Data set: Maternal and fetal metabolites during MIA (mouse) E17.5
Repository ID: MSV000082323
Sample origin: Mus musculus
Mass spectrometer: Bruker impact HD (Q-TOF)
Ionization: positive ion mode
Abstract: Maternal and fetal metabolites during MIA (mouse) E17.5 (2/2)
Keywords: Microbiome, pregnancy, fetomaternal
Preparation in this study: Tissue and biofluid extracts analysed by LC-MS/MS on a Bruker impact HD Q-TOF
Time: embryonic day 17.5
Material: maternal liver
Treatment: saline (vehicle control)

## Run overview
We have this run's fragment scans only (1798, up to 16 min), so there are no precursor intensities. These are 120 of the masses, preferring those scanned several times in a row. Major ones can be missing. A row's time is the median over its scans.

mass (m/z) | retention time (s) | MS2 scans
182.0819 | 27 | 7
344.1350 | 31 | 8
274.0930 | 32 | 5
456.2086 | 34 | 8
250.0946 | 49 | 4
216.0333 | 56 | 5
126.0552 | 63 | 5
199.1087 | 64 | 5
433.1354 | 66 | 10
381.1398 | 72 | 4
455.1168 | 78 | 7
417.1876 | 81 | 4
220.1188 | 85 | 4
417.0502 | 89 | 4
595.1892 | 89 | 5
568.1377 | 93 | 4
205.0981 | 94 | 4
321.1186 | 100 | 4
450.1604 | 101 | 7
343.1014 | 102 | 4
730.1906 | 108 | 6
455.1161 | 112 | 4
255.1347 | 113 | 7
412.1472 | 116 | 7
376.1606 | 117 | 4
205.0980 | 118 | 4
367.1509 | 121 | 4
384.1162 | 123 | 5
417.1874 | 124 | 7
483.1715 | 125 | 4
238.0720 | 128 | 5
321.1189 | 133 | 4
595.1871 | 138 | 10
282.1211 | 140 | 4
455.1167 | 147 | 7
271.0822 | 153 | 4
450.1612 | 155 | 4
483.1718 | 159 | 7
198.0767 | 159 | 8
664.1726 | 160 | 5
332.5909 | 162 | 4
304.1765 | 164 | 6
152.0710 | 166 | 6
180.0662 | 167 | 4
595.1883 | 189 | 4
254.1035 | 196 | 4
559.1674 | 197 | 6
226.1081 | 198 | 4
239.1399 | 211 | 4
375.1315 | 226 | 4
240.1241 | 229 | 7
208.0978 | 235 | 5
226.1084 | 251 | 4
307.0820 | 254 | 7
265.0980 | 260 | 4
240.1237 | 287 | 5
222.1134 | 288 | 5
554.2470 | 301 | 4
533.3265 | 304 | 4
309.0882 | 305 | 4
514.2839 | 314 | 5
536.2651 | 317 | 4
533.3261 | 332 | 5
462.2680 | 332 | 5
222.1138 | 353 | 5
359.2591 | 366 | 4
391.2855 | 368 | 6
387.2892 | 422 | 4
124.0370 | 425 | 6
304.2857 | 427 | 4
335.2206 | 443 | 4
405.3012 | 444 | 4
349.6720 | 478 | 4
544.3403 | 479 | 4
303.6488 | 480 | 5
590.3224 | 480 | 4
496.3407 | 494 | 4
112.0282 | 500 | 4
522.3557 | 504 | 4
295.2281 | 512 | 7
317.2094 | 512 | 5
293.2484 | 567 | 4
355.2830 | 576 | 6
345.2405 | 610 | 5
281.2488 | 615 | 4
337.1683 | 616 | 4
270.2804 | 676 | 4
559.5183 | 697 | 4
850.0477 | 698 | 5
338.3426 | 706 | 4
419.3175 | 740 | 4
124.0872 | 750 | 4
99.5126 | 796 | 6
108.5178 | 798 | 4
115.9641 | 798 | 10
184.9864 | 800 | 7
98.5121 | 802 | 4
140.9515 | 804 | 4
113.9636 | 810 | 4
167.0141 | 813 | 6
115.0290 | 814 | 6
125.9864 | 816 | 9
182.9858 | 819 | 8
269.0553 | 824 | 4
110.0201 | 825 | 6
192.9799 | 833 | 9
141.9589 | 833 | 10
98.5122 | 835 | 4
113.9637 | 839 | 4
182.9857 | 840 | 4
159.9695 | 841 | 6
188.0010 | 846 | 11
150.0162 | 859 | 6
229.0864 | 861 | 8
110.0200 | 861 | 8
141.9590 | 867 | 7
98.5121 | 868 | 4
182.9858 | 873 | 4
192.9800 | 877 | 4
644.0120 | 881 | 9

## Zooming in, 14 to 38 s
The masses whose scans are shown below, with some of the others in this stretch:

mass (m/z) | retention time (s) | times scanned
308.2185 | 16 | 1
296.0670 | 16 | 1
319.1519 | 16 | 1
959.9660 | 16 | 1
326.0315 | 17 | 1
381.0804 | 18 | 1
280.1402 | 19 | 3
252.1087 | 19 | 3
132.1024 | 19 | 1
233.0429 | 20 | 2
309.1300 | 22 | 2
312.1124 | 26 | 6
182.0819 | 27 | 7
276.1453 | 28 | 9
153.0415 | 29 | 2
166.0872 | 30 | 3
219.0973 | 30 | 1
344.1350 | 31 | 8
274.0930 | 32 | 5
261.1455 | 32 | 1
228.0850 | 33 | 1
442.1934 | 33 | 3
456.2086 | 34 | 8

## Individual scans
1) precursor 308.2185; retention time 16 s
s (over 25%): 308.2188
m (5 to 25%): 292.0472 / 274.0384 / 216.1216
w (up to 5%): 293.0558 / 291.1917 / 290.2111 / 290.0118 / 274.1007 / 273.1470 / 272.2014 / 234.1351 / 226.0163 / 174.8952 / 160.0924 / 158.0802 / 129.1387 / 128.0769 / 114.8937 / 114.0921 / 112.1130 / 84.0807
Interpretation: Best ion formula, uncertain: C13H30N3O5+. This scan alone may not settle the call.

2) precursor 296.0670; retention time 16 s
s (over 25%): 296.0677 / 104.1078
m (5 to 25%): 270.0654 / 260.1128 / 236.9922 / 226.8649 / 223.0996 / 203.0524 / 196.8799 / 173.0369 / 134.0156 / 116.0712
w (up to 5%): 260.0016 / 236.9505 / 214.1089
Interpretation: [M+K]+ of C8H20NO6P, probably Glycero-3-phosphocholine, C[N+](C)(C)CCOP(=O)([O-])OCC(O)CO. (p = 0.81). Likely class: Glycerophospholipids. This scan alone may not settle the call.
Chance of each structure for C8H20NO6P [M+K]+:
81% Glycero-3-phosphocholine, C[N+](C)(C)CCOP(=O)([O-])OCC(O)CO
19% not listed
Assigned peaks:
104.1078 C5H14NO+ choline
116.0712 C5H10NO2+
173.0369 C7H10O3P+
236.9922 C5H11KO6P+ from *CCOP(=O)([O-])OCC(O)CO
296.0677 precursor

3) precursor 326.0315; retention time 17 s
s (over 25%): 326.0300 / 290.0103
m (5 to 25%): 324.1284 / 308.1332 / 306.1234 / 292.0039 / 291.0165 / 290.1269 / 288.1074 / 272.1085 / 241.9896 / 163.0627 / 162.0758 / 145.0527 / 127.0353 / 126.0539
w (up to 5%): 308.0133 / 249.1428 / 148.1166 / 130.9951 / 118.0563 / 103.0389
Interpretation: Neutral losses: 2 H2O to 290.0103. Small ions: 103.0389 C4H7O3+.

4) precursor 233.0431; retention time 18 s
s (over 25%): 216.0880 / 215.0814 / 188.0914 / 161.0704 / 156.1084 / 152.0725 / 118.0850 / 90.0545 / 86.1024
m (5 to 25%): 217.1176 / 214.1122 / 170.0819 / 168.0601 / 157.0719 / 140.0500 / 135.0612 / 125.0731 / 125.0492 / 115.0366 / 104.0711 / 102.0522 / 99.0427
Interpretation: Small ions: 104.0711 C4H10NO2+, 90.0545 C3H8NO2+.

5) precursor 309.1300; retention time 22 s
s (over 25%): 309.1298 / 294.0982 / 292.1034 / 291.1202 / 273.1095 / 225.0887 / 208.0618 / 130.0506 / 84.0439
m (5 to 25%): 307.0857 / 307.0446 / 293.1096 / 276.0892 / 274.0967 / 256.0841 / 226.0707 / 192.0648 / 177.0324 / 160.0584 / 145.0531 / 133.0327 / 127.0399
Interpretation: Tentatively NC(=O)CCC(NCC(=O)C(O)C(O)C(O)CO)C(=O)O or a related isomer (C11H20N2O8, [M+H]+). (p = 0.50).
Chance of each structure for C11H20N2O8 [M+H]+:
38% NC(=O)CCC(NCC(=O)C(O)C(O)C(O)CO)C(=O)O
62% not listed
Assigned peaks:
84.0439 C4H6NO+
127.0399 C6H7O3+ (C5H14N2O5 lost)
130.0506 C5H8NO3+ (C6H13NO5 lost)
145.0531 C9H7NO+•
192.0648 C10H10NO3+
208.0618 C10H10NO4+
226.0707 C10H12NO5+
273.1095 C11H17N2O6+ (2 H2O lost)
291.1202 C11H19N2O7+ (H2O lost)
292.1034 C11H18NO8+ (NH3 lost)
309.1298 precursor

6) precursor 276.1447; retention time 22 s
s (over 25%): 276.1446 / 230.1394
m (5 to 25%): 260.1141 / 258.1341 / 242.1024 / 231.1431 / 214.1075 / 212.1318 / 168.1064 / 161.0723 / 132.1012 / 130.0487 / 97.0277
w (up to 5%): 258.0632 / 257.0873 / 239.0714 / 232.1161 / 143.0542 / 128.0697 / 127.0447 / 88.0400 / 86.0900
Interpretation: Best ion formula, uncertain: C12H22NO6+. (p = 0.83).
Assigned peaks:
88.0400 C3H6NO2+ (C9H16O4 lost)
97.0277 C5H5O2+ (C7H17NO4 lost)
132.1012 C6H14NO2+ (C6H8O4 lost)
214.1075 C10H16NO4+ (C2H6O2 lost)
230.1394 C11H20NO4+ (CH2O2 lost)
242.1024 C11H16NO5+
258.1341 C12H20NO5+ (H2O lost)
260.1141 C11H18NO6+ (CH4 lost)
276.1446 precursor

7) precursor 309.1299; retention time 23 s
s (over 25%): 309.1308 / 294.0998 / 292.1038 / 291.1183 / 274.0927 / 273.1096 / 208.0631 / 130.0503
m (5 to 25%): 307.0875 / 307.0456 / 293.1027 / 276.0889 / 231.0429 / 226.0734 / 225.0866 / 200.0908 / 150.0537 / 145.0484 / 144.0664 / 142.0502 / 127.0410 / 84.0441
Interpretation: Tentatively NC(=O)CCC(NCC(=O)C(O)C(O)C(O)CO)C(=O)O or a related isomer (C11H20N2O8, [M+H]+). (p = 0.50).
Chance of each structure for C11H20N2O8 [M+H]+:
38% NC(=O)CCC(NCC(=O)C(O)C(O)C(O)CO)C(=O)O
62% not listed
Assigned peaks:
84.0441 C4H6NO+
127.0410 C9H5N+•
130.0503 C5H8NO3+ (C6H13NO5 lost)
142.0502 C6H8NO3+ (C5H13NO5 lost)
144.0664 C6H10NO3+ (C5H11NO5 lost)
225.0866 C10H13N2O4+
273.1096 C11H17N2O6+ (2 H2O lost)
274.0927 C11H16NO7+ (H2O + NH3 lost)
291.1183 C11H19N2O7+ (H2O lost)
292.1038 C11H18NO8+ (NH3 lost)
309.1308 precursor

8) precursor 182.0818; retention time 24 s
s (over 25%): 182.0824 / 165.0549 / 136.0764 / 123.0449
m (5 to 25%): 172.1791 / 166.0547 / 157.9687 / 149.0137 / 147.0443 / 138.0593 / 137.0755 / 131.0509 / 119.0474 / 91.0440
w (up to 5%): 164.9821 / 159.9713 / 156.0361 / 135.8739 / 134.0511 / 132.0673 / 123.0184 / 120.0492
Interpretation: C9H11NO3, seen as [M+H]+; assigned to Tyrosine, NC(Cc1ccc(O)cc1)C(=O)O. This scan alone may not settle the call. (p = 0.91).
Chance of each structure for C9H11NO3 [M+H]+:
91% Tyrosine, NC(Cc1ccc(O)cc1)C(=O)O
9% not listed
Assigned peaks:
123.0449 C7H7O2+ (C2H5NO lost)
136.0764 C8H10NO+ tyrosine immonium
147.0443 C9H7O2+ (H2O + NH3 lost)
165.0549 C9H9O3+ (NH3 lost)
182.0824 precursor

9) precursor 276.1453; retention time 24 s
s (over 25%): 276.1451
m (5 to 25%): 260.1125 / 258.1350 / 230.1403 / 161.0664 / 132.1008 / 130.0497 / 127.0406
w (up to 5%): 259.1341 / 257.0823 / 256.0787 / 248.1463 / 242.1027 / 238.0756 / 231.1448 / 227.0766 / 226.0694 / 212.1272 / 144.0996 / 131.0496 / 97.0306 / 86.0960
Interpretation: Ion formula C12H22NO6+; adduct and structure open. This scan alone may not settle the call. (p = 0.93).
Assigned peaks:
86.0960 C5H12N+ (C7H10O6 lost)
130.0497 C5H8NO3+ (C7H14O3 lost)
131.0496 C9H7O+
230.1403 C11H20NO4+ (CH2O2 lost)
242.1027 C11H16NO5+
258.1350 C12H20NO5+ (H2O lost)
260.1125 C11H18NO6+ (CH4 lost)
276.1451 precursor

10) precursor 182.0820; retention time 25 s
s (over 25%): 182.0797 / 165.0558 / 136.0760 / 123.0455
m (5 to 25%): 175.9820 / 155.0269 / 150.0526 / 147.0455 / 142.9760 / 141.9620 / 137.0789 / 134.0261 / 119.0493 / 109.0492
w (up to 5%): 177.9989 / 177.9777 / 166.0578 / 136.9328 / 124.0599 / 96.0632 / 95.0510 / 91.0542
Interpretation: Neutral losses: NH3 to 165.0558, H2O + NH3 to 147.0455, CH2O2 to 136.0760. Small ions: 136.0760 C8H10NO+. Commonly read as 136.0760 (tyrosine immonium), though other structures fit.

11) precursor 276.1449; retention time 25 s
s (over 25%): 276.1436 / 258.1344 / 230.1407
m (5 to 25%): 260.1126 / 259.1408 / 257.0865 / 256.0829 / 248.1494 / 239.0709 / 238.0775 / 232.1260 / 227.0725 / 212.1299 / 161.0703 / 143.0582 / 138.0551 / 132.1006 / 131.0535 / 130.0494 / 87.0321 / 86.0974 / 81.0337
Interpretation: Best ion formula, uncertain: C12H22NO6+.

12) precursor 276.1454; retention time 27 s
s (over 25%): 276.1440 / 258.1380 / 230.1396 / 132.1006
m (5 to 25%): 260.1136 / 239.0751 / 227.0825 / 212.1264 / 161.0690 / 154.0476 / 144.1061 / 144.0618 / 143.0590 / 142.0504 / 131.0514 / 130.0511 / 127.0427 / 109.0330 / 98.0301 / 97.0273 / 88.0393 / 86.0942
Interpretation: Ion formula C12H22NO6+; adduct and structure open. This scan alone may not settle the call.

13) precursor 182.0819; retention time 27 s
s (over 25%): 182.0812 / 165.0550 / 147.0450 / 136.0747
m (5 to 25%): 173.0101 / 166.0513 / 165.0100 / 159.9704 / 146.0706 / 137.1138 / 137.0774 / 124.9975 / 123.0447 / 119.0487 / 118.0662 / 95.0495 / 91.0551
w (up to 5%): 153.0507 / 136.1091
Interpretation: Ion formula C9H12NO3+; adduct and structure open. This scan alone may not settle the call. (p = 0.98).
Assigned peaks:
91.0551 C7H7+ (C2H5NO3 lost)
95.0495 C6H7O+ (C3H5NO2 lost)
118.0662 C8H8N+ (CH2O2 + H2O lost)
119.0487 C8H7O+ (CH5NO2 lost)
123.0447 C7H7O2+ (C2H5NO lost)
147.0450 C9H7O2+ (H2O + NH3 lost)
165.0550 C9H9O3+ (NH3 lost)
182.0812 precursor

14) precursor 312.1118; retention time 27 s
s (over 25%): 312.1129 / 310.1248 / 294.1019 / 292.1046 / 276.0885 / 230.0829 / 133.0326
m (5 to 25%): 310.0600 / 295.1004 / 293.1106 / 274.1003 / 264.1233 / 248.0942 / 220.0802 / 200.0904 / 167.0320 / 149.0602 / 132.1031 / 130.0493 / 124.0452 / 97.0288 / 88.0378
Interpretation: Neutral losses: H2O to 294.1019, HF to 292.1046, CH2O2 + H2O to 248.0942. Small ions: 130.0493 C5H8NO3+, 97.0288 C5H5O2+.

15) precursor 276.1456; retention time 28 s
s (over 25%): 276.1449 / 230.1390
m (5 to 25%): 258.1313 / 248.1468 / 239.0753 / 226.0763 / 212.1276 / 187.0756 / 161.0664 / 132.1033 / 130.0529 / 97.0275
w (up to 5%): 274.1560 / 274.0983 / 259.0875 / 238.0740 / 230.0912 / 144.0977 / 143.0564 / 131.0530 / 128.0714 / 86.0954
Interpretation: Ion formula C12H22NO6+; adduct and structure open.

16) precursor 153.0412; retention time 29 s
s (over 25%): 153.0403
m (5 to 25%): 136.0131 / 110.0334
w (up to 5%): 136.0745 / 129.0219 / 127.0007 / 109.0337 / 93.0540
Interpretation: Best ion formula, uncertain: C5H5N4O2+.

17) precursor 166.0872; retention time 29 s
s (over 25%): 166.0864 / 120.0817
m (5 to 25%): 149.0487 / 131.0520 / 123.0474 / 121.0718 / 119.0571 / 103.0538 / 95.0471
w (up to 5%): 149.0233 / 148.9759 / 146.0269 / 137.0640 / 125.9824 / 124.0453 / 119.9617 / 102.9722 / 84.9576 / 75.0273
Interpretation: [M+H]+ of C9H11NO2, probably Phenylalanine, NC(Cc1ccccc1)C(=O)O. This scan alone may not settle the call. (p = 0.85).
Chance of each structure for C9H11NO2 [M+H]+:
85% Phenylalanine, NC(Cc1ccccc1)C(=O)O
15% not listed
Assigned peaks:
103.0538 C8H7+ (CH5NO2 lost)
120.0817 C8H10N+ phenylalanine immonium
166.0864 precursor

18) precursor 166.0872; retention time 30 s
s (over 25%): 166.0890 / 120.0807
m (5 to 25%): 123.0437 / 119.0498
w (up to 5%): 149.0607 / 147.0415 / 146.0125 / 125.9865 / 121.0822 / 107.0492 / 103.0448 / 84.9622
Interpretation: [M+H]+ of C9H11NO2, probably Phenylalanine, NC(Cc1ccccc1)C(=O)O. (p = 0.89). Likely class: Carboxylic acids and derivatives.
Chance of each structure for C9H11NO2 [M+H]+:
89% Phenylalanine, NC(Cc1ccccc1)C(=O)O
11% not listed
Assigned peaks:
119.0498 C8H7O+ (CH5NO lost)
120.0807 C8H10N+ phenylalanine immonium
123.0437 C7H7O2+ (C2H5N lost)

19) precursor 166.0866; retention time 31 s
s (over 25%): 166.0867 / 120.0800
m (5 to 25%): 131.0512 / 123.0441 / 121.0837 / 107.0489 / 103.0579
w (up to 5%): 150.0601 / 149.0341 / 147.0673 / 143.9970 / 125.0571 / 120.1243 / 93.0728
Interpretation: Ion formula C9H12NO2+; adduct and structure open. This scan alone may not settle the call.

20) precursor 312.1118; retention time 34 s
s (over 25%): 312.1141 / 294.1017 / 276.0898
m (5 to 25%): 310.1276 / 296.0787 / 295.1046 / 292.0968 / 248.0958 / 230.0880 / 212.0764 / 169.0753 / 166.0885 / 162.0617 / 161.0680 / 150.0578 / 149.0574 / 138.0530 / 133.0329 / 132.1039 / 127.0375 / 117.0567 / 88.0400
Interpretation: Neutral losses: H2O to 294.1017, 2 H2O to 276.0898, CH2O2 + H2O to 248.0958. Small ions: 88.0400 C3H6NO2+.

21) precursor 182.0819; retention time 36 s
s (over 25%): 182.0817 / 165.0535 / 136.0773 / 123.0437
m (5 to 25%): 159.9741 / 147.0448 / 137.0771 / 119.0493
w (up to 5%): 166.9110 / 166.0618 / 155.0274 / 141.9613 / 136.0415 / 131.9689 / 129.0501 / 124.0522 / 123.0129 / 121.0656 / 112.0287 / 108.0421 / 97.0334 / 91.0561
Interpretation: Ion formula C9H12NO3+; adduct and structure open. This scan alone may not settle the call.

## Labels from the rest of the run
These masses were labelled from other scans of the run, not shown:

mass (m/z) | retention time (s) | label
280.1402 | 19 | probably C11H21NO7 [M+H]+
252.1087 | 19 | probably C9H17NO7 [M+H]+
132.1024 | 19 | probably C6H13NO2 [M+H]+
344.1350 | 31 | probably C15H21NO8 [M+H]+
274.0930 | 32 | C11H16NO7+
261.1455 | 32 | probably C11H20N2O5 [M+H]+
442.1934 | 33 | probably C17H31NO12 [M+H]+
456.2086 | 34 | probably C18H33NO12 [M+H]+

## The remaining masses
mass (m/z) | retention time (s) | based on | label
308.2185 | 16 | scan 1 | tentatively C13H30N3O5+
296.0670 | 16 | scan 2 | likely Glycero-3-phosphocholine, C8H20NO6P [M+K]+
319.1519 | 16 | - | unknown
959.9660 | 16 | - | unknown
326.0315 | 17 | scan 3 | unknown
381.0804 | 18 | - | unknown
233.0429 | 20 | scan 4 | unknown
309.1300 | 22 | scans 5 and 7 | tentatively NC(=O)CCC(NCC(=O)C(O)C(O)C(O)CO)C(=O)O or an isomer, C11H20N2O8 [M+H]+
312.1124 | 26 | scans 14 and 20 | unknown
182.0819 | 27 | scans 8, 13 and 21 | likely Tyrosine, C9H11NO3 [M+H]+
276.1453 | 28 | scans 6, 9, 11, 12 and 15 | tentatively C12H22NO6+
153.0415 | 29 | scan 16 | tentatively C5H5N4O2+
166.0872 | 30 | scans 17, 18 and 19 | likely Phenylalanine, C9H11NO2 [M+H]+
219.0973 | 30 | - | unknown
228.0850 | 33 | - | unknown